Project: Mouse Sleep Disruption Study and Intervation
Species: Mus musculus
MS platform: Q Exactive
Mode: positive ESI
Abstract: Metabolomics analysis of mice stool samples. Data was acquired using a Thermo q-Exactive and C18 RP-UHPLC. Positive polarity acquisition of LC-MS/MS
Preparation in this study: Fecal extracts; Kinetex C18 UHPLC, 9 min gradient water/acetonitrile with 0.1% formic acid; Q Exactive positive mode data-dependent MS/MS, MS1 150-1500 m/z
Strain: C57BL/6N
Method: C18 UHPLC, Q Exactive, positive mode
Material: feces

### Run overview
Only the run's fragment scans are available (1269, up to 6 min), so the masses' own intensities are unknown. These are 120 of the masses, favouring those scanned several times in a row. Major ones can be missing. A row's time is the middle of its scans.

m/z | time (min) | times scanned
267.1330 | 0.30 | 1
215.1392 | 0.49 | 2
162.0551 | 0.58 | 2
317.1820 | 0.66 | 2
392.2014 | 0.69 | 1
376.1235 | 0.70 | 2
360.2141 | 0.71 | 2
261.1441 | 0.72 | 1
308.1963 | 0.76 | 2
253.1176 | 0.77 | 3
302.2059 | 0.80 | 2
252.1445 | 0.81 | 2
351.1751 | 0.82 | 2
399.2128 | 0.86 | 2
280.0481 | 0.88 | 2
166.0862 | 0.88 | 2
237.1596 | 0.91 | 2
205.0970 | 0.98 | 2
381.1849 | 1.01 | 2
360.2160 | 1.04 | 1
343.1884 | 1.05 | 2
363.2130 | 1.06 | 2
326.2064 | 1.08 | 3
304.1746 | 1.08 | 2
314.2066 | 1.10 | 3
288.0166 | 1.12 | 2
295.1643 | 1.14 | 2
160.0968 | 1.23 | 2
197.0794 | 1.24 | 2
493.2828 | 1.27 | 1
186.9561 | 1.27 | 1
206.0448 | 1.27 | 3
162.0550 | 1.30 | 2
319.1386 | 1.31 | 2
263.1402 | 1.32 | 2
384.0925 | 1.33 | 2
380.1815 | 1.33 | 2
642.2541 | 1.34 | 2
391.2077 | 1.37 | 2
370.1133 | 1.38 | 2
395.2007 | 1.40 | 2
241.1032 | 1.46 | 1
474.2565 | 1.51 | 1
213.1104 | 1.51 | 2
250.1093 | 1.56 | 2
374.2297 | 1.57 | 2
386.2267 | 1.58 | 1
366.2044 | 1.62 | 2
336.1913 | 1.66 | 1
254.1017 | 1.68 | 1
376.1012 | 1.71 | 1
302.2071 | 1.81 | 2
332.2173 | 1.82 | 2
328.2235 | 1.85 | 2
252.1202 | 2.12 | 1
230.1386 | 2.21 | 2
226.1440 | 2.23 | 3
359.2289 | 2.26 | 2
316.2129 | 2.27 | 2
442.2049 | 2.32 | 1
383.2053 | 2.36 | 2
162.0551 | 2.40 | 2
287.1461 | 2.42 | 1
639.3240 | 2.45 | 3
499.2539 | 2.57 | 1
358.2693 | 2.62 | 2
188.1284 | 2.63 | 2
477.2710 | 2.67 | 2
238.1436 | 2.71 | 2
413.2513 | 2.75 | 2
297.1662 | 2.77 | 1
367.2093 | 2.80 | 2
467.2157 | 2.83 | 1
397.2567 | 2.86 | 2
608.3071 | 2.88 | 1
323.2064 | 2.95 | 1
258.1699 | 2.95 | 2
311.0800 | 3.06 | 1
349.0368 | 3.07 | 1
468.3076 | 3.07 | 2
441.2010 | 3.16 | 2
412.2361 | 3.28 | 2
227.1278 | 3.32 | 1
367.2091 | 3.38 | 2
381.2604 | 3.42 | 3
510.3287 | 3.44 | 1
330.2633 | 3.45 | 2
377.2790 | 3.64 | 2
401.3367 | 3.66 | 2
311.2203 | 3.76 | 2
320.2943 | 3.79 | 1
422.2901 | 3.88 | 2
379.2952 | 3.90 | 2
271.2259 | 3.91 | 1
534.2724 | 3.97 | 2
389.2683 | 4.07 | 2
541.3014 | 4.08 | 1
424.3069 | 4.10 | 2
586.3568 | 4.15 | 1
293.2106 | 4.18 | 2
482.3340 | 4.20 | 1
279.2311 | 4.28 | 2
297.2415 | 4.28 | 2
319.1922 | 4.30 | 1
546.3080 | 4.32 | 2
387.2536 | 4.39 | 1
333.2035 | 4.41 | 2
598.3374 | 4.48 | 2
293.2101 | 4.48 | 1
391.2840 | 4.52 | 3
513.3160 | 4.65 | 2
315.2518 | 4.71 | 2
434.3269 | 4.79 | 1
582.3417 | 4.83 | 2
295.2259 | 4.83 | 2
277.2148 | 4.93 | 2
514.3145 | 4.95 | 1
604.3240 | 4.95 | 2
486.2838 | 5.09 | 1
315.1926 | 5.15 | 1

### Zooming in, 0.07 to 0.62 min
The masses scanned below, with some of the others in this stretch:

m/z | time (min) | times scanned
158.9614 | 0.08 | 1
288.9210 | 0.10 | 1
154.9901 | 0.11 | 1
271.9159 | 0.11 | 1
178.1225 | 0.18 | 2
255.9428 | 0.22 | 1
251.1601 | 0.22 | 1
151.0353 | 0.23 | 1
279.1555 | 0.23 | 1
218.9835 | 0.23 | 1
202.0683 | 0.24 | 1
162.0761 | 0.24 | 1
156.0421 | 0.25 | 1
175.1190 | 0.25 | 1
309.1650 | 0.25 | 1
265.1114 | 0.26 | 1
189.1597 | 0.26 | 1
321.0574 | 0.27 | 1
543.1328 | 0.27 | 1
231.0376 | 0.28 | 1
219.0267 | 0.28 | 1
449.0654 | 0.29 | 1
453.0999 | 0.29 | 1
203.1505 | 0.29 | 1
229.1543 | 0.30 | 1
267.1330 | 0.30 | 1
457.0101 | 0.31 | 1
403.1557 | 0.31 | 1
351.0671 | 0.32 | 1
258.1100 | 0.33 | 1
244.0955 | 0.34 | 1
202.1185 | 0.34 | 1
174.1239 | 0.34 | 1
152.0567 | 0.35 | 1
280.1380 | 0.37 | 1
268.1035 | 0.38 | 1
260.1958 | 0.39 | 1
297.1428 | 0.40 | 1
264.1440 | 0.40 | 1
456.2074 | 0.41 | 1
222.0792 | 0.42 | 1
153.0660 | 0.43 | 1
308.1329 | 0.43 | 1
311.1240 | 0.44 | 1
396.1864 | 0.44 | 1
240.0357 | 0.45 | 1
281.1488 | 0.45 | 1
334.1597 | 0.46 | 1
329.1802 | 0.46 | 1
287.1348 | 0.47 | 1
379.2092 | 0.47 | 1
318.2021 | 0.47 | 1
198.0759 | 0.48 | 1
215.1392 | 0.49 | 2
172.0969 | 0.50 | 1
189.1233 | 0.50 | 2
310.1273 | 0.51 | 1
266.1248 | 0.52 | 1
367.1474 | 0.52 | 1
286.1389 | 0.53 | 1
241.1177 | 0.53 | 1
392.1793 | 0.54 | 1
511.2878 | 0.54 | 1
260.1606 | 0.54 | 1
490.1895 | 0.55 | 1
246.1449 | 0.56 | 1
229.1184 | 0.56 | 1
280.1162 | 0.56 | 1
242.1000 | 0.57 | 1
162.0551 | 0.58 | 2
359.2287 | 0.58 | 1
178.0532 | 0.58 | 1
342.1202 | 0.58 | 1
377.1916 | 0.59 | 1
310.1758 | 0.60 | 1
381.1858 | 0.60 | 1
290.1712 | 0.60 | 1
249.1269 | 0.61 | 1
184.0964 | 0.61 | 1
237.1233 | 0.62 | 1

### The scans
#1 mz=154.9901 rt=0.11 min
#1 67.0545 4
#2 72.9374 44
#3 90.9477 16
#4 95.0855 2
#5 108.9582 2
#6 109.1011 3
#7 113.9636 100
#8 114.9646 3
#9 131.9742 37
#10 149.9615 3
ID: Likely inorganic or metal-containing ion.

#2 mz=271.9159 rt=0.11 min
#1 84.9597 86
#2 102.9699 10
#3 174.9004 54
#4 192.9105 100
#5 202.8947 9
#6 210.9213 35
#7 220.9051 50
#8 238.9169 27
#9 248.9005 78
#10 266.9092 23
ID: Likely inorganic or metal-containing ion.

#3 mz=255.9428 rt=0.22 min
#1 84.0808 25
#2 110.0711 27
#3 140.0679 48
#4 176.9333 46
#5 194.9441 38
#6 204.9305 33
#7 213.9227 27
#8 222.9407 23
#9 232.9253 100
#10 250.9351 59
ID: Likely inorganic or metal-containing ion.

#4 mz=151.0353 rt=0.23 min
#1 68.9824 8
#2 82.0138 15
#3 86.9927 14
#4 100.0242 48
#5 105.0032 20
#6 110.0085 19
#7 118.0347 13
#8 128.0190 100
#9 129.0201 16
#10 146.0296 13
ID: Reads as magnesium adduct ion (MgC5H7N2O2+).

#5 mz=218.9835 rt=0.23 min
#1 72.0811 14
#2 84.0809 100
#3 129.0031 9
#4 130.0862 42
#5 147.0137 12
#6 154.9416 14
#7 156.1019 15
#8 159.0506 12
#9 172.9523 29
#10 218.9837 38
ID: Best ion formula, uncertain: C7H4N2NaO3S+. This spectrum alone may not be enough to confirm it. Much of the strong signal is not assigned to this ion.

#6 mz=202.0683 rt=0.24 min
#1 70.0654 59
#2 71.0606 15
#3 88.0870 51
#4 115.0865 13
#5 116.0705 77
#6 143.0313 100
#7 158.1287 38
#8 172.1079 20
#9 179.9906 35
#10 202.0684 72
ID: C6H13NNaO5+; most likely C6H13NO5 as [M+Na]+. No structure assigned.
Peaks:
70.0654: C4H8N+
116.0705: C5H10NO2+
143.0313: C4H8NaO4+
202.0684: precursor
Candidates for C6H13NO5 [M+Na]+, with the chance of each:
Glucosamine, NC1C(O)OC(CO)C(O)C1O, p=0.11
2-amino-3,4,5,6-tetrahydroxyhexanal, NC(C=O)C(O)C(O)C(O)CO, p=0.07
something else, p=0.82

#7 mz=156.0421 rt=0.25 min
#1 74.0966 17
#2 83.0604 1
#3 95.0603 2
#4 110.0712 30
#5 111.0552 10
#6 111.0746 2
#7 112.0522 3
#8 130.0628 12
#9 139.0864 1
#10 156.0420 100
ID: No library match. No formula scored well.

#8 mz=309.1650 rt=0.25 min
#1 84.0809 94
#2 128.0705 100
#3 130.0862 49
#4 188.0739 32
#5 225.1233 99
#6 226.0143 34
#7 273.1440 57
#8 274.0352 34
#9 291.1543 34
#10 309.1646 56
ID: Likely fructosyl-lysine, NC(CCCCNCC(=O)C(O)C(O)C(O)CO)C(=O)O (C12H24N2O7, [M+H]+). Likely class: Carboxylic acids and derivatives.
Peaks:
84.0809: C5H10N+
128.0705: C6H10NO2+
130.0862: C6H12NO2+
225.1233: C11H17N2O3+
273.1440: C12H21N2O5+
291.1543: C12H23N2O6+
309.1646: precursor
Candidates for C12H24N2O7 [M+H]+, with the chance of each:
fructosyl-lysine, NC(CCCCNCC(=O)C(O)C(O)C(O)CO)C(=O)O, p=0.75
something else, p=0.25

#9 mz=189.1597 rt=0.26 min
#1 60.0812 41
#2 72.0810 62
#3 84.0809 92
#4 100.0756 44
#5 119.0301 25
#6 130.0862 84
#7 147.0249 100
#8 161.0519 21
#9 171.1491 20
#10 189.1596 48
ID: The ion is C9H21N2O2+.
Peaks:
60.0812: C3H10N+
72.0810: C4H10N+
84.0809: C5H10N+
100.0756: C5H10NO+
130.0862: C6H12NO2+
171.1491: C9H19N2O+
189.1596: precursor

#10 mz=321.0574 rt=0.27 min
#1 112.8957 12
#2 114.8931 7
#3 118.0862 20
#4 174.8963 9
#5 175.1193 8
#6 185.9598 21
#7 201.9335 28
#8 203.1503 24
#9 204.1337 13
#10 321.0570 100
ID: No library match. No formula scored well. By mass alone: 118.0862 C5H12NO2+.

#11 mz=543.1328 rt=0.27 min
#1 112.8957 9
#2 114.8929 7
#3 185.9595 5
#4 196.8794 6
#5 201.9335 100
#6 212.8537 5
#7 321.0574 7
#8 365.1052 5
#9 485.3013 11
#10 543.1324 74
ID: The ion is C21H28NaO15+. This scan alone may not settle the call. Much of the strong signal is not assigned to this ion.

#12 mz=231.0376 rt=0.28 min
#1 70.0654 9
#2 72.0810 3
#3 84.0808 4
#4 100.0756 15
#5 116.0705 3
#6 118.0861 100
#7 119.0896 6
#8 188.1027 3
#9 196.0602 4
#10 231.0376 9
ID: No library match. Candidate ion formulas, none certain: C6H12KN2O5+ 0.10.

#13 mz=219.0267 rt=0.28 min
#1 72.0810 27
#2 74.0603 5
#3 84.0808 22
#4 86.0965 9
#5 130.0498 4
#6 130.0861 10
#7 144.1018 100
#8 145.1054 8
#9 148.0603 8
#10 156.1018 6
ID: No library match. No formula scored well.

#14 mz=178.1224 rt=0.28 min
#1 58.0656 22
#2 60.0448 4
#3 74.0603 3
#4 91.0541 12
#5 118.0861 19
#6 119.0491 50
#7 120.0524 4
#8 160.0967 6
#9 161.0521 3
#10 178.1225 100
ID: Likely trimethyl(phenacyl)azanium, C[N+](C)(C)CC(=O)c1ccccc1 (C11H16NO, [M]+).
Peaks:
58.0656: C3H8N+ dimethyliminium
60.0448: C2H6NO+
74.0603: C3H8NO+
91.0541: C7H7+
119.0491: C8H7O+
178.1225: precursor
Candidates for C11H16NO [M]+, with the chance of each:
trimethyl(phenacyl)azanium, C[N+](C)(C)CC(=O)c1ccccc1, p=0.71
something else, p=0.29

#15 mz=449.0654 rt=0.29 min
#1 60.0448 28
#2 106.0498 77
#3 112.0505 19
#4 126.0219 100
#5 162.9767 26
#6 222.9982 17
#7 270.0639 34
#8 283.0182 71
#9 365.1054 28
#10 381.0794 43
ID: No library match. No formula scored well. By mass alone: 106.0498 C3H8NO3+, 60.0448 C2H6NO+.

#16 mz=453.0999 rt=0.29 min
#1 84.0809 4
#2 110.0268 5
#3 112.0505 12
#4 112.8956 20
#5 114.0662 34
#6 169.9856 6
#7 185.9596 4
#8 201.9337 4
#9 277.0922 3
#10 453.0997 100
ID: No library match. No formula scored well. By mass alone: 84.0809 C5H10N+.

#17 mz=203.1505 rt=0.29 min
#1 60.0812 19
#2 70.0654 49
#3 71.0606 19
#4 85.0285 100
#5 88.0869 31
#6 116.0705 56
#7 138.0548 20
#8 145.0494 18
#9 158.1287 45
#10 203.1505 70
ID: C8H19N4O2+; most likely C8H18N4O2 as [M+H]+. No structure assigned. Likely class: Carboxylic acids and derivatives.
Peaks:
60.0812: C3H10N+
70.0654: C4H8N+
71.0606: C3H7N2+
85.0285: C4H5O2+
88.0869: C3H10N3+
116.0705: C5H10NO2+
158.1287: C7H16N3O+
203.1505: precursor
Candidates for C8H18N4O2 [M+H]+, with the chance of each:
Symmetric dimethylarginine, CN=C(NC)NCCCC(N)C(=O)O, p=0.22
something else, p=0.78

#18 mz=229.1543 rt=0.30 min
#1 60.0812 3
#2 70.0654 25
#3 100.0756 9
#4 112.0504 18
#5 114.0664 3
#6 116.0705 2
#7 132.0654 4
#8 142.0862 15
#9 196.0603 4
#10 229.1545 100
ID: [M]+ of C11H21N2O3; best candidate, uncertain: Tmap, CC(C(=O)N1CCCC1C(=O)[O-])[N+](C)(C)C.
Peaks:
60.0812: C3H10N+
70.0654: C4H8N+
100.0756: C5H10NO+
116.0705: C5H10NO2+
132.0654: C5H10NO3+
142.0862: C7H12NO2+
229.1545: precursor
Candidates for C11H20N2O3 [M]+, with the chance of each:
Tmap, CC(C(=O)N1CCCC1C(=O)[O-])[N+](C)(C)C, p=0.67
something else, p=0.33

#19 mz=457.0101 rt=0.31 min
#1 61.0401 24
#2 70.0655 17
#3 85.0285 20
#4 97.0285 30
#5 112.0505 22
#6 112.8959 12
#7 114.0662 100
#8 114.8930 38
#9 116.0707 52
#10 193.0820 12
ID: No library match. No formula scored well. By mass alone: 116.0707 C5H10NO2+, 85.0285 C4H5O2+, 70.0655 C4H8N+.

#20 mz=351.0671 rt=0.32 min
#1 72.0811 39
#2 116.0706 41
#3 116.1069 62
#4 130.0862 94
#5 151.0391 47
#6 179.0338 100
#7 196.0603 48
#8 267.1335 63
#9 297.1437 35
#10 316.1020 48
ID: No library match. No formula scored well. By mass alone: 116.0706 C5H10NO2+, 72.0811 C4H10N+.

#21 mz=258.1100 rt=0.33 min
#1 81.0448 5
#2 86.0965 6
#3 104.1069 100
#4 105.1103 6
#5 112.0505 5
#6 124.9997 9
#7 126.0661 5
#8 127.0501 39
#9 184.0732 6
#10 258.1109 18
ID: The ion is C8H21NO6P+. Likely class: Glycerophospholipids.
Peaks:
86.0965: C5H12N+
104.1069: C5H14NO+
124.9997: C2H6O4P+
184.0732: C5H15NO4P+
258.1109: precursor

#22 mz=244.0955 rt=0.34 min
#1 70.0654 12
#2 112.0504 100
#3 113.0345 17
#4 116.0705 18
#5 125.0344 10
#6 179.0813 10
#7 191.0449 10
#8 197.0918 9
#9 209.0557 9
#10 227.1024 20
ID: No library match. No formula scored well. By mass alone: 116.0705 C5H10NO2+, 70.0654 C4H8N+.

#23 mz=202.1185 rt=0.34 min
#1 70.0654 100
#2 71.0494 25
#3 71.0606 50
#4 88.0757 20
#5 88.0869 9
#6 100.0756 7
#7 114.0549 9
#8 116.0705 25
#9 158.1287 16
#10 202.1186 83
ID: Formula C8H15N3O3, ion [M+H]+. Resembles 2-Oxo-5-(3,3-dimethylguanidine-1-yl)pentanoic acid (CN(C)C(=N)NCCCC(=O)C(=O)O) but not peak for peak; possibly an isomer.
Peaks:
70.0654: C4H8N+
71.0606: C3H7N2+
88.0869: C3H10N3+
114.0549: C5H8NO2+
158.1287: C7H16N3O+
202.1186: precursor

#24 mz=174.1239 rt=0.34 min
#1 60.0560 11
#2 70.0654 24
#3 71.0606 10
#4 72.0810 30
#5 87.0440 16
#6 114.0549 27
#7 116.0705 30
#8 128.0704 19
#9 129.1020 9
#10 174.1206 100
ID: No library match. Candidate ion formulas, none certain: C7H16N3O2+ 0.78. If right, neutral C7H15N3O2, [M+H]+. If C7H16N3O2+: assigned ions: 129.1020 C6H13N2O+, 128.0704 C6H10NO2+, 116.0705 C5H10NO2+, 114.0549 C5H8NO2+, 87.0440 C4H7O2+, 72.0810 C4H10N+, 71.0606 C3H7N2+, 70.0654 C4H8N+. Neutral losses: CH3NO to 129.1020.

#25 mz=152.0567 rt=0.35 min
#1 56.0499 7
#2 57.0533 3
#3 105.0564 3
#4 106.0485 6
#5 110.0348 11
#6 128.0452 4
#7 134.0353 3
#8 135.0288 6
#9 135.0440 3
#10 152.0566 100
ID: The ion is C5H6N5O+.

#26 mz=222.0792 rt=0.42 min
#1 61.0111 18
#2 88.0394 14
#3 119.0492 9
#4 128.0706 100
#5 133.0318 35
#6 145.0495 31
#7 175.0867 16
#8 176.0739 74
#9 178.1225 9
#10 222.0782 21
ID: C8H16NO4S+; most likely C8H15NO4S as [M+H]+. No structure assigned. Likely class: Carboxylic acids and derivatives.
Peaks:
61.0111: C2H5S+
88.0394: C3H6NO2+
119.0492: C8H7O+
128.0706: C6H10NO2+
133.0318: C5H9O2S+
145.0495: C6H9O4+
176.0739: C7H14NO2S+
222.0782: precursor

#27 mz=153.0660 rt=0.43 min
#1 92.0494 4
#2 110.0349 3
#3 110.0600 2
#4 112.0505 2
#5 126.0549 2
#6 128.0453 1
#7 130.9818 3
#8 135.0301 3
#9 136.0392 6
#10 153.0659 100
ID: [M+H]+ of C7H8N2O2: N1-Methyl-2-pyridone-5-carboxamide, Cn1cc(C(N)=O)ccc1=O. Likely class: Pyridines and derivatives.
Peaks:
92.0494: C6H6N+
110.0600: C6H8NO+
126.0549: C6H8NO2+
136.0392: C7H6NO2+
153.0659: precursor
Candidates for C7H8N2O2 [M+H]+, with the chance of each:
N1-Methyl-2-pyridone-5-carboxamide, Cn1cc(C(N)=O)ccc1=O, p=0.91
something else, p=0.09

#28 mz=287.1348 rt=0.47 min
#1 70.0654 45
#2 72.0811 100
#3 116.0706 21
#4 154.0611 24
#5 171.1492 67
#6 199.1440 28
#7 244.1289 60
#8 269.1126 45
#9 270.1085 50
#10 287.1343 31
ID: The ion is C11H19N4O5+.
Peaks:
70.0654: C4H8N+
72.0811: C4H10N+
116.0706: C5H10NO2+
154.0611: C6H8N3O2+
171.1492: C9H19N2O+
199.1440: C10H19N2O2+
244.1289: C10H18N3O4+
270.1085: C11H16N3O5+
287.1343: precursor

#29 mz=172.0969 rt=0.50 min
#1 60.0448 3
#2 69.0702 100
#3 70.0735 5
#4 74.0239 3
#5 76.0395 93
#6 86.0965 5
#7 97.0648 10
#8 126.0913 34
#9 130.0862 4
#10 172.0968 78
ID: The ion is C8H14NO3+. Likely class: Carboxylic acids and derivatives.
Peaks:
69.0702: C5H9+
76.0395: C2H6NO2+
86.0965: C5H12N+
97.0648: C6H9O+
126.0913: C7H12NO+
172.0968: precursor

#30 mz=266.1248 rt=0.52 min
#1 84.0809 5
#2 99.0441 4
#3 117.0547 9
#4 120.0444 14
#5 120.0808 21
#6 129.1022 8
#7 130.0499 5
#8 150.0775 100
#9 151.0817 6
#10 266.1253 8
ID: C11H16N5O3+; most likely C11H15N5O3 as [M+H]+. No structure assigned. Likely class: Purine nucleosides.
Peaks:
84.0809: C5H10N+
99.0441: C5H7O2+
117.0547: C5H9O3+
120.0444: C7H6NO+
120.0808: C8H10N+
129.1022: C6H13N2O+
130.0499: C5H8NO3+
150.0775: C6H8N5+
266.1253: precursor

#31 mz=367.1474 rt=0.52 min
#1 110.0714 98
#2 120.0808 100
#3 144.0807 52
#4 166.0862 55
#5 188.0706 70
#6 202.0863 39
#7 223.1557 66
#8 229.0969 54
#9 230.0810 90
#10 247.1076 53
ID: Best ion formula, uncertain: C17H23N2O7+. This scan alone may not settle the call.
Peaks:
120.0808: C8H10N+
144.0807: C10H10N+
166.0862: C9H12NO2+
188.0706: C11H10NO2+
202.0863: C12H12NO2+
223.1557: C13H21NO2+•
229.0969: C13H13N2O2+
230.0810: C13H12NO3+
247.1076: C13H15N2O3+

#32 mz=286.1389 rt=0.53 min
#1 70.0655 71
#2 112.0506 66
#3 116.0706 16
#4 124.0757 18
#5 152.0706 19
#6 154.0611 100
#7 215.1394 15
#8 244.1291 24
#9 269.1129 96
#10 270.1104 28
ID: Ion C12H20N3O5+; neutral C12H19N3O5, RDBE 5; structure open.
Peaks:
70.0655: C4H8N+
112.0506: C4H6N3O+
116.0706: C5H10NO2+
124.0757: C7H10NO+
152.0706: C8H10NO2+
154.0611: C6H8N3O2+
215.1394: C10H19N2O3+
244.1291: C10H18N3O4+
269.1129: C12H17N2O5+

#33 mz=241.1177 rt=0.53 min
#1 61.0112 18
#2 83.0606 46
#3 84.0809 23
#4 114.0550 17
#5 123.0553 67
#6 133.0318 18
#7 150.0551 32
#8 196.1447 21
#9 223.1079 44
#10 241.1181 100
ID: C11H17N2O4+; most likely C11H16N2O4 as [M+H]+. No structure assigned.
Peaks:
83.0606: C4H7N2+
84.0809: C5H10N+
114.0550: C5H8NO2+
123.0553: C6H7N2O+
150.0551: C8H8NO2+
223.1079: C11H15N2O3+
241.1181: precursor

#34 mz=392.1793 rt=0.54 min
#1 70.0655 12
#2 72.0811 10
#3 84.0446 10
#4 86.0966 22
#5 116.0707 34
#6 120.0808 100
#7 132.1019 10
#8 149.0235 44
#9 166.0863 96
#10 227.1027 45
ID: C19H26N3O6+; most likely C19H25N3O6 as [M+H]+. No structure assigned.
Peaks:
70.0655: C4H8N+
72.0811: C4H10N+
84.0446: C4H6NO+
86.0966: C5H12N+
116.0707: C5H10NO2+
120.0808: C8H10N+
132.1019: C6H14NO2+
149.0235: C8H5O3+
166.0863: C9H12NO2+
227.1027: C10H15N2O4+
Candidates for C19H25N3O6 [M+H]+, with the chance of each:
Glu-Phe-Pro, NC(CCC(=O)O)C(=O)NC(Cc1ccccc1)C(=O)N1CCCC1C(=O)O, p=0.10
something else, p=0.90

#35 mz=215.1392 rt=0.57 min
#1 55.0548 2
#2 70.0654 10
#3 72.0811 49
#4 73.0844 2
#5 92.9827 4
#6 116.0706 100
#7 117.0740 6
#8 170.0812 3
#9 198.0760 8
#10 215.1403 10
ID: Valylproline, C10H18N2O3, [M+H]+, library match (level 2). SMILES CC(C)C(N)C(=O)N1CCCC1C(=O)O.
Peaks:
55.0548: C4H7+
70.0654: C4H8N+ pyrrolinium (proline/pyrrolidine immonium)
72.0811: C4H10N+ valine immonium
116.0706: C5H10NO2+
170.0812: C8H12NO3+
215.1403: precursor

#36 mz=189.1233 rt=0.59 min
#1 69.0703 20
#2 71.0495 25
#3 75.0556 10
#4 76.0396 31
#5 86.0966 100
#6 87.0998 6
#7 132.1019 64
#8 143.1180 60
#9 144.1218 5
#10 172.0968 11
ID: C8H17N2O3+; most likely C8H16N2O3 as [M+H]+. No structure assigned.
Peaks:
69.0703: C5H9+
71.0495: C4H7O+
75.0556: C2H7N2O+
76.0396: C2H6NO2+
86.0966: C5H12N+
132.1019: C6H14NO2+
143.1180: C7H15N2O+
172.0968: C8H14NO3+
Candidates for C8H16N2O3 [M+H]+, with the chance of each:
Gly-Ile, CCC(C)C(NC(=O)CN)C(=O)O, p=0.15
Gly-Leu, CC(C)CC(NC(=O)CN)C(=O)O, p=0.12
something else, p=0.73

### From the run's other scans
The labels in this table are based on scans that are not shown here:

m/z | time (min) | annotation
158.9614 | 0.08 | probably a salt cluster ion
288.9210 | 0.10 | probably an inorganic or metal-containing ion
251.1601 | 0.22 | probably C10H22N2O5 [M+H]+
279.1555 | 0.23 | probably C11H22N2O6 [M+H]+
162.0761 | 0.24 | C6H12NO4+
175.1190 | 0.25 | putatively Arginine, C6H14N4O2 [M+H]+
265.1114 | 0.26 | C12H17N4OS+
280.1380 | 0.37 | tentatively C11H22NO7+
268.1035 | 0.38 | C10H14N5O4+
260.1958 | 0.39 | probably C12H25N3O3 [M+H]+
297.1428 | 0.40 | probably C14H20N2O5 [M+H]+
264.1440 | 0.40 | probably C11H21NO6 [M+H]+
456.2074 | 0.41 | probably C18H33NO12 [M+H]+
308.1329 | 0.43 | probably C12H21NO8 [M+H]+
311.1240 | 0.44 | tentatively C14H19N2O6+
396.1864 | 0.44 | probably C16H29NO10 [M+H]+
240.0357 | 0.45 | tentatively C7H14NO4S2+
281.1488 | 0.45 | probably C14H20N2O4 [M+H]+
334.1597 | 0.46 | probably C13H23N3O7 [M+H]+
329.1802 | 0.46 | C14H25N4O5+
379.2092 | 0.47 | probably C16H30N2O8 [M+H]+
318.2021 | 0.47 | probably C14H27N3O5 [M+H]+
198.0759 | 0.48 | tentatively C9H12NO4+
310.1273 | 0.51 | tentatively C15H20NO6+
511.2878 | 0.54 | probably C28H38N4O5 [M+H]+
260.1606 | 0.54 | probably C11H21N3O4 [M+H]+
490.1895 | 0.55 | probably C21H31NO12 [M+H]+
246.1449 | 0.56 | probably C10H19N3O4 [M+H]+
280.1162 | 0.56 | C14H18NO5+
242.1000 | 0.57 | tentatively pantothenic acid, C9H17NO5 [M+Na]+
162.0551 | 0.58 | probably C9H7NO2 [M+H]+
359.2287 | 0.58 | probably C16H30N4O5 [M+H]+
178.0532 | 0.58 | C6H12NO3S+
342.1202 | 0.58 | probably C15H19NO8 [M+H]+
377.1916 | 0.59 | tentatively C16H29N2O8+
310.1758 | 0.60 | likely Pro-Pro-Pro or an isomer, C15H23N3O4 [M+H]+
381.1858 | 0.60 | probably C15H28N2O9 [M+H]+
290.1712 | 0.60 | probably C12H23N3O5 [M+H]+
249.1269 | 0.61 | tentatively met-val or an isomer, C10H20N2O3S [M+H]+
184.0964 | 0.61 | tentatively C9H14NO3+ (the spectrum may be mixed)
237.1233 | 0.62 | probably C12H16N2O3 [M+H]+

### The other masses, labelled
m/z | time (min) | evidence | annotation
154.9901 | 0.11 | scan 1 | probably an inorganic or metal-containing ion
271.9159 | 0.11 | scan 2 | probably an inorganic or metal-containing ion
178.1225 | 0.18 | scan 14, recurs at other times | likely trimethyl(phenacyl)azanium, C11H16NO [M]+ (perhaps background, or a peak's tail)
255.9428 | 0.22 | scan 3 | probably an inorganic or metal-containing ion
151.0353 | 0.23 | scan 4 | probably a magnesium adduct ion
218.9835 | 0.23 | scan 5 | tentatively C7H4N2NaO3S+ (the spectrum may be mixed)
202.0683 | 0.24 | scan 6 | probably C6H13NO5 [M+Na]+
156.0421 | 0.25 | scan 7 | not assigned
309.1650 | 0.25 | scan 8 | likely fructosyl-lysine, C12H24N2O7 [M+H]+
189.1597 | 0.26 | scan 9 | C9H21N2O2+
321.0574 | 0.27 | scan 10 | not assigned
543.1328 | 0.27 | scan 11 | probably C21H28NaO15+ (the spectrum may be mixed)
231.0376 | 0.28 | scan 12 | not assigned
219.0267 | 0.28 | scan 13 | not assigned
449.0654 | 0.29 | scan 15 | not assigned
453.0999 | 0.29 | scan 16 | not assigned
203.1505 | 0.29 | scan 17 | probably C8H18N4O2 [M+H]+
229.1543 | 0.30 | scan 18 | tentatively Tmap, C11H21N2O3 [M]+
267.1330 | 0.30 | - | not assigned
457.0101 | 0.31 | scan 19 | not assigned
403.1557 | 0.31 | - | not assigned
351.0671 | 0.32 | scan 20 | not assigned
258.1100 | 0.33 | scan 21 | C8H21NO6P+
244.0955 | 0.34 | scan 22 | not assigned
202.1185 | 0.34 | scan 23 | tentatively 2-Oxo-5-(3,3-dimethylguanidine-1-yl)pentanoic acid or an isomer, C8H15N3O3 [M+H]+
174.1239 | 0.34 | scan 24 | not assigned
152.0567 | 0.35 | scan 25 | probably C5H6N5O+
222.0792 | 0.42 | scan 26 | probably C8H15NO4S [M+H]+
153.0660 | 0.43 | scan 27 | N1-Methyl-2-pyridone-5-carboxamide, C7H8N2O2 [M+H]+
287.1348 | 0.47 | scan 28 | C11H19N4O5+
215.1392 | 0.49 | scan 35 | putatively Valylproline, C10H18N2O3 [M+H]+
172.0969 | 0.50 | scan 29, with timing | probably [M+H-NH3]+ of the molecule that gives 189.1233 (C8H16N2O3)
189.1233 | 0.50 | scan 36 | probably C8H16N2O3 [M+H]+
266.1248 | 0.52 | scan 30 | probably C11H15N5O3 [M+H]+
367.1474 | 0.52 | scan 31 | tentatively C17H23N2O7+
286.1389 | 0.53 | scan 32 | C12H20N3O5+
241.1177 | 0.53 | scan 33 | probably C11H16N2O4 [M+H]+
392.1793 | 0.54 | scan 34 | probably C19H25N3O6 [M+H]+
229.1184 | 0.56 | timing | probably [M+H-NH3]+ of the molecule that gives 246.1449 (C10H19N3O4)

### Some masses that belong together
- At 0.50 min, 2 masses probably come from one molecule, C8H16N2O3: 189.1233 [M+H]+ and 172.0969 [M+H-NH3]+.
- At 0.56 min, 2 masses probably come from one molecule, C10H19N3O4: 246.1449 [M+H]+ and 229.1184 [M+H-NH3]+.